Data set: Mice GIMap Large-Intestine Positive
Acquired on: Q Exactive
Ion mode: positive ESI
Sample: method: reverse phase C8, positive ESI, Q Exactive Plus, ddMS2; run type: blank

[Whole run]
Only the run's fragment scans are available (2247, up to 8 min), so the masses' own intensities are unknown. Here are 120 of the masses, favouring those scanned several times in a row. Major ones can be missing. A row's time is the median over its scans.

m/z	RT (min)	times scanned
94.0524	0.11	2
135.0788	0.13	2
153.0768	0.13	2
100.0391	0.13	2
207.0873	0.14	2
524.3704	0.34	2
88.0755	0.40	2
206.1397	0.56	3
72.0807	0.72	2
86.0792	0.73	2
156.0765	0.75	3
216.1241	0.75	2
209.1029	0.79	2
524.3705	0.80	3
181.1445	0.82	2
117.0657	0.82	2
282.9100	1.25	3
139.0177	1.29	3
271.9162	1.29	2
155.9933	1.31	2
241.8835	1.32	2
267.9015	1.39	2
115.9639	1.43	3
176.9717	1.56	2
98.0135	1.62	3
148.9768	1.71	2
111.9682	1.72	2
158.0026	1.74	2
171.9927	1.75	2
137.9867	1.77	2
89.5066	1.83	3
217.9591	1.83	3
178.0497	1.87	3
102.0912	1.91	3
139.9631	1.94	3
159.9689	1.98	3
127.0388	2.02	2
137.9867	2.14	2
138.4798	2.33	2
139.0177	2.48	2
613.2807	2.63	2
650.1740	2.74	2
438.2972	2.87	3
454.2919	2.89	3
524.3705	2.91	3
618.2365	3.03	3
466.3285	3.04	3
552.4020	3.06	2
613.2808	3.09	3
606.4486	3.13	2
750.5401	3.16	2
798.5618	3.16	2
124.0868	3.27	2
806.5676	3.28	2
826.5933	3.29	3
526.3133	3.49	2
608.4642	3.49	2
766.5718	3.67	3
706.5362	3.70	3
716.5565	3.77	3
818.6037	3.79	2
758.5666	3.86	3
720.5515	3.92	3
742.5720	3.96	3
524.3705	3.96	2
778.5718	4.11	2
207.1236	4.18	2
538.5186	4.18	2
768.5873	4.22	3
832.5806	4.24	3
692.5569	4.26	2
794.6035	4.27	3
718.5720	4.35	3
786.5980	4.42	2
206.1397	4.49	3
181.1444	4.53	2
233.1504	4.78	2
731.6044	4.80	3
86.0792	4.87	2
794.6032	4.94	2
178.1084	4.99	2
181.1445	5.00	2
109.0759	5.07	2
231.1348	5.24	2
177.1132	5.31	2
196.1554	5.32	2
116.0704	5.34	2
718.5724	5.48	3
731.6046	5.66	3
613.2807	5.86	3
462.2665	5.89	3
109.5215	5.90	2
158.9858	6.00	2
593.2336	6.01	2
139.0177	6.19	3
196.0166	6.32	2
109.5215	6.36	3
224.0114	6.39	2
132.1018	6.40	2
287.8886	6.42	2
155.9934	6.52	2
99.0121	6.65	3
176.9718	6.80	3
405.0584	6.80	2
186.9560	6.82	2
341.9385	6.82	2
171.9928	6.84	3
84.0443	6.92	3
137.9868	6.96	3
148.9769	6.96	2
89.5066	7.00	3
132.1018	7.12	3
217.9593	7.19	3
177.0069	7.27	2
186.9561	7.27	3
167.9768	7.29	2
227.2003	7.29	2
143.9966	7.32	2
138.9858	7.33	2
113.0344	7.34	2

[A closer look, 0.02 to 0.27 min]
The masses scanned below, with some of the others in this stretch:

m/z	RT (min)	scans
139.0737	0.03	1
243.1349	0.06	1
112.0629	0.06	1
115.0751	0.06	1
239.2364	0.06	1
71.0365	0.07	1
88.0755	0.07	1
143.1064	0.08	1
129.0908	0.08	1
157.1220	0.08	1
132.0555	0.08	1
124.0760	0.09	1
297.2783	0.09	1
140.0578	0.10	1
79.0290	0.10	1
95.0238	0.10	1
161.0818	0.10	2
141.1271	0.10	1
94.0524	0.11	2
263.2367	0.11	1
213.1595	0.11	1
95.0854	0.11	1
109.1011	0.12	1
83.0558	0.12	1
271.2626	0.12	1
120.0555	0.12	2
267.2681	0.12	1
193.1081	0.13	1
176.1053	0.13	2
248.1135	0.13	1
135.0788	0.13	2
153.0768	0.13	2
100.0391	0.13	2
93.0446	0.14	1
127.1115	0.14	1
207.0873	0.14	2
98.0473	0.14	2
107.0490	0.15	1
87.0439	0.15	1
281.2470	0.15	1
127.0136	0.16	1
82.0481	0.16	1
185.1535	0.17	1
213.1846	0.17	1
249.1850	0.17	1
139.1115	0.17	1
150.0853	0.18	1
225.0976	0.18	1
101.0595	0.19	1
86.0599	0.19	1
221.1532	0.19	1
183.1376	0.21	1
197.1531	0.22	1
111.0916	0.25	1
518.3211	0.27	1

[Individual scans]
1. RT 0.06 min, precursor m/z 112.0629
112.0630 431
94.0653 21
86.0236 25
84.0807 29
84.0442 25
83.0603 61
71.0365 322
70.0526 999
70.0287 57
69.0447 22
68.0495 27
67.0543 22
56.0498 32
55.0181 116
Precursor loses C2H2O to 70.0526. Fragments with one fitting formula: 83.0603 C4H7N2+, 70.0287 C3H4NO+, 55.0181 C3H3O+. No confident formula. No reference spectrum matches.

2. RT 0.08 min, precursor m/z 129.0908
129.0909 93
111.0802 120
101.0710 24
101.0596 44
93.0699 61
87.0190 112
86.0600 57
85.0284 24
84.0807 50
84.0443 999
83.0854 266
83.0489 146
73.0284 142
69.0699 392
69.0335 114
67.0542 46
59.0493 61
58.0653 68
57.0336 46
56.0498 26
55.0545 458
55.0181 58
Composition C7H13O2+; not identified further. This ion alone may not settle the call. (p = 0.98).
Annotated peaks: 129.0909 = precursor; 111.0802 = C7H11O+ loss of H2O; 101.0596 = C5H9O2+ loss of C2H4; 93.0699 = C7H9+ loss of 2 H2O; 83.0854 = C6H11+ loss of CH2O2; 83.0489 = C5H7O+ loss of C2H6O; 73.0284 = C3H5O2+ loss of C4H8; 69.0699 = C5H9+ loss of C2H4O2; 69.0335 = C4H5O+ loss of C3H8O; 67.0542 = C5H7+ loss of C2H6O2; 59.0493 = C3H7O+ loss of C4H6O; 57.0336 = C3H5O+ loss of C4H8O; 55.0545 = C4H7+ loss of C3H6O2; 55.0181 = C3H3O+ loss of C4H10O

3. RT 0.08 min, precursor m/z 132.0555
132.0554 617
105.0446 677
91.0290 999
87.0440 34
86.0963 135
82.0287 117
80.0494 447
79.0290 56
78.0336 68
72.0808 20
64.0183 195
Composition C7H6N3+; not identified further. (p = 1.00).
Annotated peaks: 132.0554 = precursor; 105.0446 = C6H5N2+ loss of HCN; 91.0290 = C5H3N2+ loss of C2H3N; 79.0290 = C4H3N2+ loss of C3H3N; 78.0336 = C5H4N+ loss of C2H2N2; 64.0183 = C4H2N+ loss of C3H4N2

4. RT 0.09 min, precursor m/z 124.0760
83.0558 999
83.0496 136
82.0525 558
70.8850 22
Ion formula probably C7H10NO+. Possibly formed in the source.

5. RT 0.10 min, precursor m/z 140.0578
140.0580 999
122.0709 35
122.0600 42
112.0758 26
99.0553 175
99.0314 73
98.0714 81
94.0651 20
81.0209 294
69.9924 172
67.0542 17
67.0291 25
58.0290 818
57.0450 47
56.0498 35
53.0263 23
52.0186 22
Fragments with one fitting formula: 99.0553 C4H7N2O+, 57.0450 C2H5N2+. No confident formula. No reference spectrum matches.

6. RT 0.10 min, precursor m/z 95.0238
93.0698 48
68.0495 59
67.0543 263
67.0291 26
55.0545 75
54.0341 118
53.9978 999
Composition C4H3N2O+; not identified further. This ion alone may not settle the call. (p = 0.94).
Annotated peaks: 53.9978 = C2NO+ loss of C2H3N

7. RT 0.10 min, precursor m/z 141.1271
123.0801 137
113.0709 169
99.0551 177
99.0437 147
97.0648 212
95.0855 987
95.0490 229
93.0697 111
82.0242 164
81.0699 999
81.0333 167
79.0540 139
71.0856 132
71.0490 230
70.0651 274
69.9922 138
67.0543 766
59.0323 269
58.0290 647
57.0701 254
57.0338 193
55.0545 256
Precursor loses C2H6O to 95.0855. Fragments with one fitting formula: 97.0648 C6H9O+, 95.0855 C7H11+, 81.0699 C6H9+, 71.0856 C5H11+, 71.0490 C4H7O+, 70.0651 C4H8N+, 67.0543 C5H7+, 57.0701 C4H9+, 57.0338 C3H5O+, 55.0545 C4H7+. Possible markers: 70.0651 (proline immonium). No confident formula. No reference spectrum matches.

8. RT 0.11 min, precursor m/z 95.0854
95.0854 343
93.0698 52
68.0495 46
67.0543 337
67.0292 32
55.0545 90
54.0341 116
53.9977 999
Composition C7H11+; not identified further. A better scan would help confirm this. Some main peaks are unassigned, so the spectrum may be mixed.

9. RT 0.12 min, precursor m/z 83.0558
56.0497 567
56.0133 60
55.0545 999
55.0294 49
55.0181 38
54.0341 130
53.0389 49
No confident formula. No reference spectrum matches.

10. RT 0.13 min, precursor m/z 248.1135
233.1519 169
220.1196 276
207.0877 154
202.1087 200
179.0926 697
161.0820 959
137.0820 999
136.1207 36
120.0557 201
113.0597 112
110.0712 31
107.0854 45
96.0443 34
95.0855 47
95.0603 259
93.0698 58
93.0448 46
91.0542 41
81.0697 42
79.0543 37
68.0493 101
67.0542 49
Ion formula probably C11H14N5O2+. (p = 0.61).
Annotated peaks: 220.1196 = C10H14N5O+ loss of CO; 207.0877 = C9H11N4O2+ loss of C2H3N; 202.1087 = C10H12N5+ loss of CH2O2; 179.0926 = C8H11N4O+ loss of C3H3NO; 161.0820 = C8H9N4+ loss of C3H5NO2; 137.0820 = C6H9N4+; 120.0557 = C6H6N3+; 113.0597 = C6H9O2+; 107.0854 = C8H11+; 95.0855 = C7H11+; 95.0603 = C5H7N2+; 93.0698 = C7H9+; 93.0448 = C5H5N2+; 91.0542 = C7H7+; 81.0697 = C6H9+; 68.0493 = C4H6N+; 67.0542 = C5H7+

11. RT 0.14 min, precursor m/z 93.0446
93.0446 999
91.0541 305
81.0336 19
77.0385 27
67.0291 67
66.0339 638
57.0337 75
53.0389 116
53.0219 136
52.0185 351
Composition C5H5N2+; not identified further. (p = 0.91).
Annotated peaks: 93.0446 = precursor; 67.0291 = C3H3N2+ loss of C2H2; 66.0339 = C4H4N+ loss of HCN; 53.0389 = C4H5+ loss of CN2; 52.0185 = C3H2N+ loss of C2H3N

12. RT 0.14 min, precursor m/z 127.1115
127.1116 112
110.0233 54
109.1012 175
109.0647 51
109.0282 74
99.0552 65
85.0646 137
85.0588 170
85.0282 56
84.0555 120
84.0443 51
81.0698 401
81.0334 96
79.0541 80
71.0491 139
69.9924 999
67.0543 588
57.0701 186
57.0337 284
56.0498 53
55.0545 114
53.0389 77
Likely formula C8H14O ([M+H]+, ion C8H15O+). (p = 0.83).
Annotated peaks: 127.1116 = precursor; 109.1012 = C8H13+ loss of H2O; 85.0646 = C5H9O+ loss of C3H6; 81.0698 = C6H9+ loss of C2H6O; 79.0541 = C6H7+; 71.0491 = C4H7O+ loss of C4H8; 67.0543 = C5H7+ loss of C3H8O; 57.0701 = C4H9+ loss of C4H6O; 57.0337 = C3H5O+ loss of C5H10; 55.0545 = C4H7+ loss of C4H8O; 53.0389 = C4H5+ loss of C4H10O
Chance of each structure for C8H14O [M+H]+: Oct-1-en-3-one, C=CC(=O)CCCCC 0.09; other 0.91

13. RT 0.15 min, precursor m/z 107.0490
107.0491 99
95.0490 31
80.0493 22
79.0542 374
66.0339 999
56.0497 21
Ion formula probably C7H7O+. Some main peaks are unassigned, so the spectrum may be mixed.

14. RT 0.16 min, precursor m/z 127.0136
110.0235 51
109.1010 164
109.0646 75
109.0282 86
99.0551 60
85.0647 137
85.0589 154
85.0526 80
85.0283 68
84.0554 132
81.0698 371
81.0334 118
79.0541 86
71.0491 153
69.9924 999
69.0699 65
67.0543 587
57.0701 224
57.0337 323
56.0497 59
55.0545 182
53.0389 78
No confident formula. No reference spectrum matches.

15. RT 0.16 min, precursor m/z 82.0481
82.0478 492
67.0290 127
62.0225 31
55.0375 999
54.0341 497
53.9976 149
Composition C4H5N2+; not identified further. The selected precursor is its M+1 isotope peak.

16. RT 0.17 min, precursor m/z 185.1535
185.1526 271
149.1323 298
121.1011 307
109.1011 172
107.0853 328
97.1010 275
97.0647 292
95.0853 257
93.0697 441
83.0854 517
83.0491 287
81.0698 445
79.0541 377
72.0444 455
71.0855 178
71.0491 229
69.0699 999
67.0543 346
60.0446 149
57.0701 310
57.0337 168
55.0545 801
Precursor loses 2 H2O to 149.1323. Fragments with one fitting formula: 109.1011 C8H13+, 97.1010 C7H13+, 97.0647 C6H9O+, 95.0853 C7H11+, 83.0854 C6H11+, 83.0491 C5H7O+, 81.0698 C6H9+, 71.0855 C5H11+, 71.0491 C4H7O+, 69.0699 C5H9+, 67.0543 C5H7+, 57.0701 C4H9+, 57.0337 C3H5O+, 55.0545 C4H7+. No confident formula. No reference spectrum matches.

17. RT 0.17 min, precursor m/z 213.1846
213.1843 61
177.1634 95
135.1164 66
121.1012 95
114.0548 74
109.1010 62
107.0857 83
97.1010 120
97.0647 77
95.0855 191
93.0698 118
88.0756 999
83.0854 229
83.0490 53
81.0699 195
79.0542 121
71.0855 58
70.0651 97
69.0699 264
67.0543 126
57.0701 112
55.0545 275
Composition C13H25O2+; not identified further. (p = 0.99).
Annotated peaks: 213.1843 = precursor; 177.1634 = C13H21+ loss of 2 H2O; 135.1164 = C10H15+; 109.1010 = C8H13+; 107.0857 = C8H11+; 97.1010 = C7H13+; 97.0647 = C6H9O+; 95.0855 = C7H11+; 93.0698 = C7H9+; 83.0854 = C6H11+; 83.0490 = C5H7O+; 81.0699 = C6H9+; 79.0542 = C6H7+; 71.0855 = C5H11+; 69.0699 = C5H9+; 67.0543 = C5H7+; 57.0701 = C4H9+; 55.0545 = C4H7+

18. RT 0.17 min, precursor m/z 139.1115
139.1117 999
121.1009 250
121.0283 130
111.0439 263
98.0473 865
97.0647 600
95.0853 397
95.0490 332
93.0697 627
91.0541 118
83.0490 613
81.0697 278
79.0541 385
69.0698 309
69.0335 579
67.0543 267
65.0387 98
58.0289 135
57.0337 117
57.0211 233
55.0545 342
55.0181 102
Composition C9H15O+; not identified further. (p = 1.00).
Annotated peaks: 139.1117 = precursor; 121.1009 = C9H13+ loss of H2O; 97.0647 = C6H9O+ loss of C3H6; 95.0853 = C7H11+ loss of C2H4O; 95.0490 = C6H7O+ loss of C3H8; 93.0697 = C7H9+ loss of C2H6O; 91.0541 = C7H7+; 83.0490 = C5H7O+ loss of C4H8; 81.0697 = C6H9+ loss of C3H6O; 79.0541 = C6H7+ loss of C3H8O; 69.0698 = C5H9+ loss of C4H6O; 69.0335 = C4H5O+ loss of C5H10; 67.0543 = C5H7+ loss of C4H8O; 65.0387 = C5H5+ loss of C4H10O; 57.0337 = C3H5O+ loss of C6H10; 55.0545 = C4H7+ loss of C5H8O; 55.0181 = C3H3O+ loss of C6H12

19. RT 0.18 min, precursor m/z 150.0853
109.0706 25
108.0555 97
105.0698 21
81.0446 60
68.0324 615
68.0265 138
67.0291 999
No confident formula. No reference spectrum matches.

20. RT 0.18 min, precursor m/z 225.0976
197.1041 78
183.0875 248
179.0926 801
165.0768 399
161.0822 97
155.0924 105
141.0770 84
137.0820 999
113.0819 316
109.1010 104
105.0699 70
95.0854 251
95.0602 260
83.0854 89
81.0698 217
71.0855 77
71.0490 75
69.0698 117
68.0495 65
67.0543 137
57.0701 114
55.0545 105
Likely formula C9H12N4O3 ([M+H]+, ion C9H13N4O3+). (p = 0.81).
Annotated peaks: 183.0875 = C7H11N4O2+ loss of C2H2O; 179.0926 = C8H11N4O+ loss of CH2O2; 165.0768 = C7H9N4O+ loss of C2H4O2; 161.0822 = C8H9N4+ loss of CH2O2 + H2O; 155.0924 = C6H11N4O+ loss of C3H2O2; 141.0770 = C5H9N4O+ loss of C4H4O2; 137.0820 = C6H9N4+ loss of C3H4O3; 113.0819 = C4H9N4+; 95.0854 = C7H11+; 95.0602 = C5H7N2+; 83.0854 = C6H11+; 81.0698 = C6H9+; 71.0855 = C5H11+; 71.0490 = C4H7O+; 69.0698 = C5H9+; 68.0495 = C4H6N+; 67.0543 = C5H7+; 57.0701 = C4H9+; 55.0545 = C4H7+

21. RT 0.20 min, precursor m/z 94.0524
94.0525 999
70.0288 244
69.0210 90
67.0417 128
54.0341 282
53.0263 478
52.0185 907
Precursor loses HCN to 67.0417. Fragments with one fitting formula: 54.0341 C3H4N+, 52.0185 C3H2N+. No confident formula. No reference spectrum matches.

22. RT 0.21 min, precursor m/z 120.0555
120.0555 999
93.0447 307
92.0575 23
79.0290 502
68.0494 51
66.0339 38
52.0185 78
Composition C6H6N3+; not identified further. (p = 1.00).
Annotated peaks: 120.0555 = precursor; 93.0447 = C5H5N2+ loss of HCN; 79.0290 = C4H3N2+ loss of C2H3N; 66.0339 = C4H4N+ loss of C2H2N2; 52.0185 = C3H2N+ loss of C3H4N2

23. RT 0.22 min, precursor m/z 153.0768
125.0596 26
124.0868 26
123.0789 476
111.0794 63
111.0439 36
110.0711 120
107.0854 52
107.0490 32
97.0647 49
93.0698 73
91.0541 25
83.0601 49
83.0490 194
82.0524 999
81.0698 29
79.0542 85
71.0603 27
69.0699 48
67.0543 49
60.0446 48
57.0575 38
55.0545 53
Likely formula C6H8N4O ([M+H]+, ion C6H9N4O+). (p = 0.78).
Annotated peaks: 110.0711 = C5H8N3+ loss of HNCO; 83.0601 = C4H7N2+ loss of C2H2N2O; 60.0446 = C2H6NO+ loss of C4H3N3; 55.0545 = C4H7+ loss of C2H2N4O
Chance of each structure for C6H8N4O [M+H]+: 2-methyl-5-(nitrosomethyl)pyrimidin-4-amine, Cc1ncc(CN=O)c(N)n1 0.07; N-(2,6-dimethylpyrimidin-4-yl)nitrous amide, Cc1cc(NN=O)nc(C)n1 0.04; other 0.89

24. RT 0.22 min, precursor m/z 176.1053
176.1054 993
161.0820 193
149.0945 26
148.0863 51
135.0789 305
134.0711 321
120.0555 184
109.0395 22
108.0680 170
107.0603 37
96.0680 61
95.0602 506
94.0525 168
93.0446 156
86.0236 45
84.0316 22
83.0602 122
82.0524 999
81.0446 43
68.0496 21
Fragments with one fitting formula: 161.0820 C8H9N4+, 148.0863 C8H10N3+, 134.0711 C7H8N3+, 120.0555 C6H6N3+. No confident formula. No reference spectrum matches.

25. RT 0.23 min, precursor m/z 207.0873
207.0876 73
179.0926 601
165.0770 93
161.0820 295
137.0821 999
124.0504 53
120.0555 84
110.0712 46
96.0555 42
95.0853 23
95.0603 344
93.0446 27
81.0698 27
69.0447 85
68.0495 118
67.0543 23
Comes out with scan 20, and together they fit one molecule, C9H12N4O3, as [M+H]+ there and [M+H-H2O]+ here. That would make the ion C9H11N4O2+.
Annotated peaks: 207.0876 = precursor; 179.0926 = C8H11N4O+ loss of CO; 165.0770 = C7H9N4O+ loss of C2H2O; 161.0820 = C8H9N4+ loss of CH2O2; 137.0821 = C6H9N4+ loss of C3H2O2; 124.0504 = C5H6N3O+ loss of C4H5NO; 120.0555 = C6H6N3+ loss of C3H5NO2; 110.0712 = C5H8N3+ loss of C4H3NO2; 96.0555 = C4H6N3+; 95.0603 = C5H7N2+; 69.0447 = C3H5N2+; 68.0495 = C4H6N+

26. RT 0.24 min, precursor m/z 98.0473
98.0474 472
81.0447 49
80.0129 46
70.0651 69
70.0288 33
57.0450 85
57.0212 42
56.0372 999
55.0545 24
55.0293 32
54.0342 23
Precursor loses C2H2O to 56.0372. Fragments with one fitting formula: 57.0450 C2H5N2+. No confident formula. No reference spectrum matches.

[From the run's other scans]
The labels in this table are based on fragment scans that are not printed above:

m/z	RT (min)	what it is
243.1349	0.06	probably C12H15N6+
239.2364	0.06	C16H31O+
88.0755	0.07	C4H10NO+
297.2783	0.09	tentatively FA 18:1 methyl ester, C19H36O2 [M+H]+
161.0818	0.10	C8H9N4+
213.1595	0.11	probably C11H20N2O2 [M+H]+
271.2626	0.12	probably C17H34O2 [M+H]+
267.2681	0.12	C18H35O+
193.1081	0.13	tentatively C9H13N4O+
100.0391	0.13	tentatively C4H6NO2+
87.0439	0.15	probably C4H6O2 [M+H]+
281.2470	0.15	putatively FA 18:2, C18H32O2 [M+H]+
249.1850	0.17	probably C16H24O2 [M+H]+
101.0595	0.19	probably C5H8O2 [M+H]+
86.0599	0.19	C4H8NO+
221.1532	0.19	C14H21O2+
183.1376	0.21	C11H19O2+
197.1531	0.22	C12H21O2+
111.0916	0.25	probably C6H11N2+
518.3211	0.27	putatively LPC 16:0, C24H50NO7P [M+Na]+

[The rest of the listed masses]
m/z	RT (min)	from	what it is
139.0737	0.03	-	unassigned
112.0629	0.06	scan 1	unassigned
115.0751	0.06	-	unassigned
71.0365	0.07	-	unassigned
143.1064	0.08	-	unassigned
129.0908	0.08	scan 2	probably C7H13O2+
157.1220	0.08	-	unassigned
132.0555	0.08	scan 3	C7H6N3+
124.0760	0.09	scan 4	tentatively C7H10NO+
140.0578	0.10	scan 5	unassigned
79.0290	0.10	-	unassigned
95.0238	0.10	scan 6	probably C4H3N2O+
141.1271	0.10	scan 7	unassigned
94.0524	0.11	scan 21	unassigned
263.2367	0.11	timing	probably [M+H-H2O]+ of the molecule that gives 281.2470 (putatively FA 18:2)
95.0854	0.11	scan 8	probably C7H11+ (the spectrum may be mixed)
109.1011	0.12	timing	probably [M+H-H2O]+ of the molecule that gives 127.1115 (C8H14O)
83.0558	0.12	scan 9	unassigned
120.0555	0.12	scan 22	C6H6N3+
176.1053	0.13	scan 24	unassigned
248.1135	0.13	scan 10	tentatively C11H14N5O2+
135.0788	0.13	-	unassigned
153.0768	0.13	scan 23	probably C6H8N4O [M+H]+
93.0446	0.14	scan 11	C5H5N2+
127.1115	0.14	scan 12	probably C8H14O [M+H]+
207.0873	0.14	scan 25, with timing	probably [M+H-H2O]+ of the molecule that gives 225.0976 (C9H12N4O3)
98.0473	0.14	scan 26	unassigned
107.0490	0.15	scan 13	tentatively C7H7O+ (the spectrum may be mixed)
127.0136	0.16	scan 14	unassigned
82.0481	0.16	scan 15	perhaps an isotope peak of C4H5N2+
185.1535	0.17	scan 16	unassigned
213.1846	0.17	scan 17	C13H25O2+
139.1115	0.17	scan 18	C9H15O+
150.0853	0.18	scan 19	unassigned
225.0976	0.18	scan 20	probably C9H12N4O3 [M+H]+

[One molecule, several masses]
- At 0.14 min, 2 masses probably come from one molecule, C8H14O: 127.1115 [M+H]+ and 109.1011 [M+H-H2O]+.
- At 0.15 min, 2 masses probably come from one molecule, putatively FA 18:2 (C18H32O2): 281.2470 [M+H]+ and 263.2367 [M+H-H2O]+.
- At 0.18 min, 2 masses probably come from one molecule, C9H12N4O3: 225.0976 [M+H]+ and 207.0873 [M+H-H2O]+.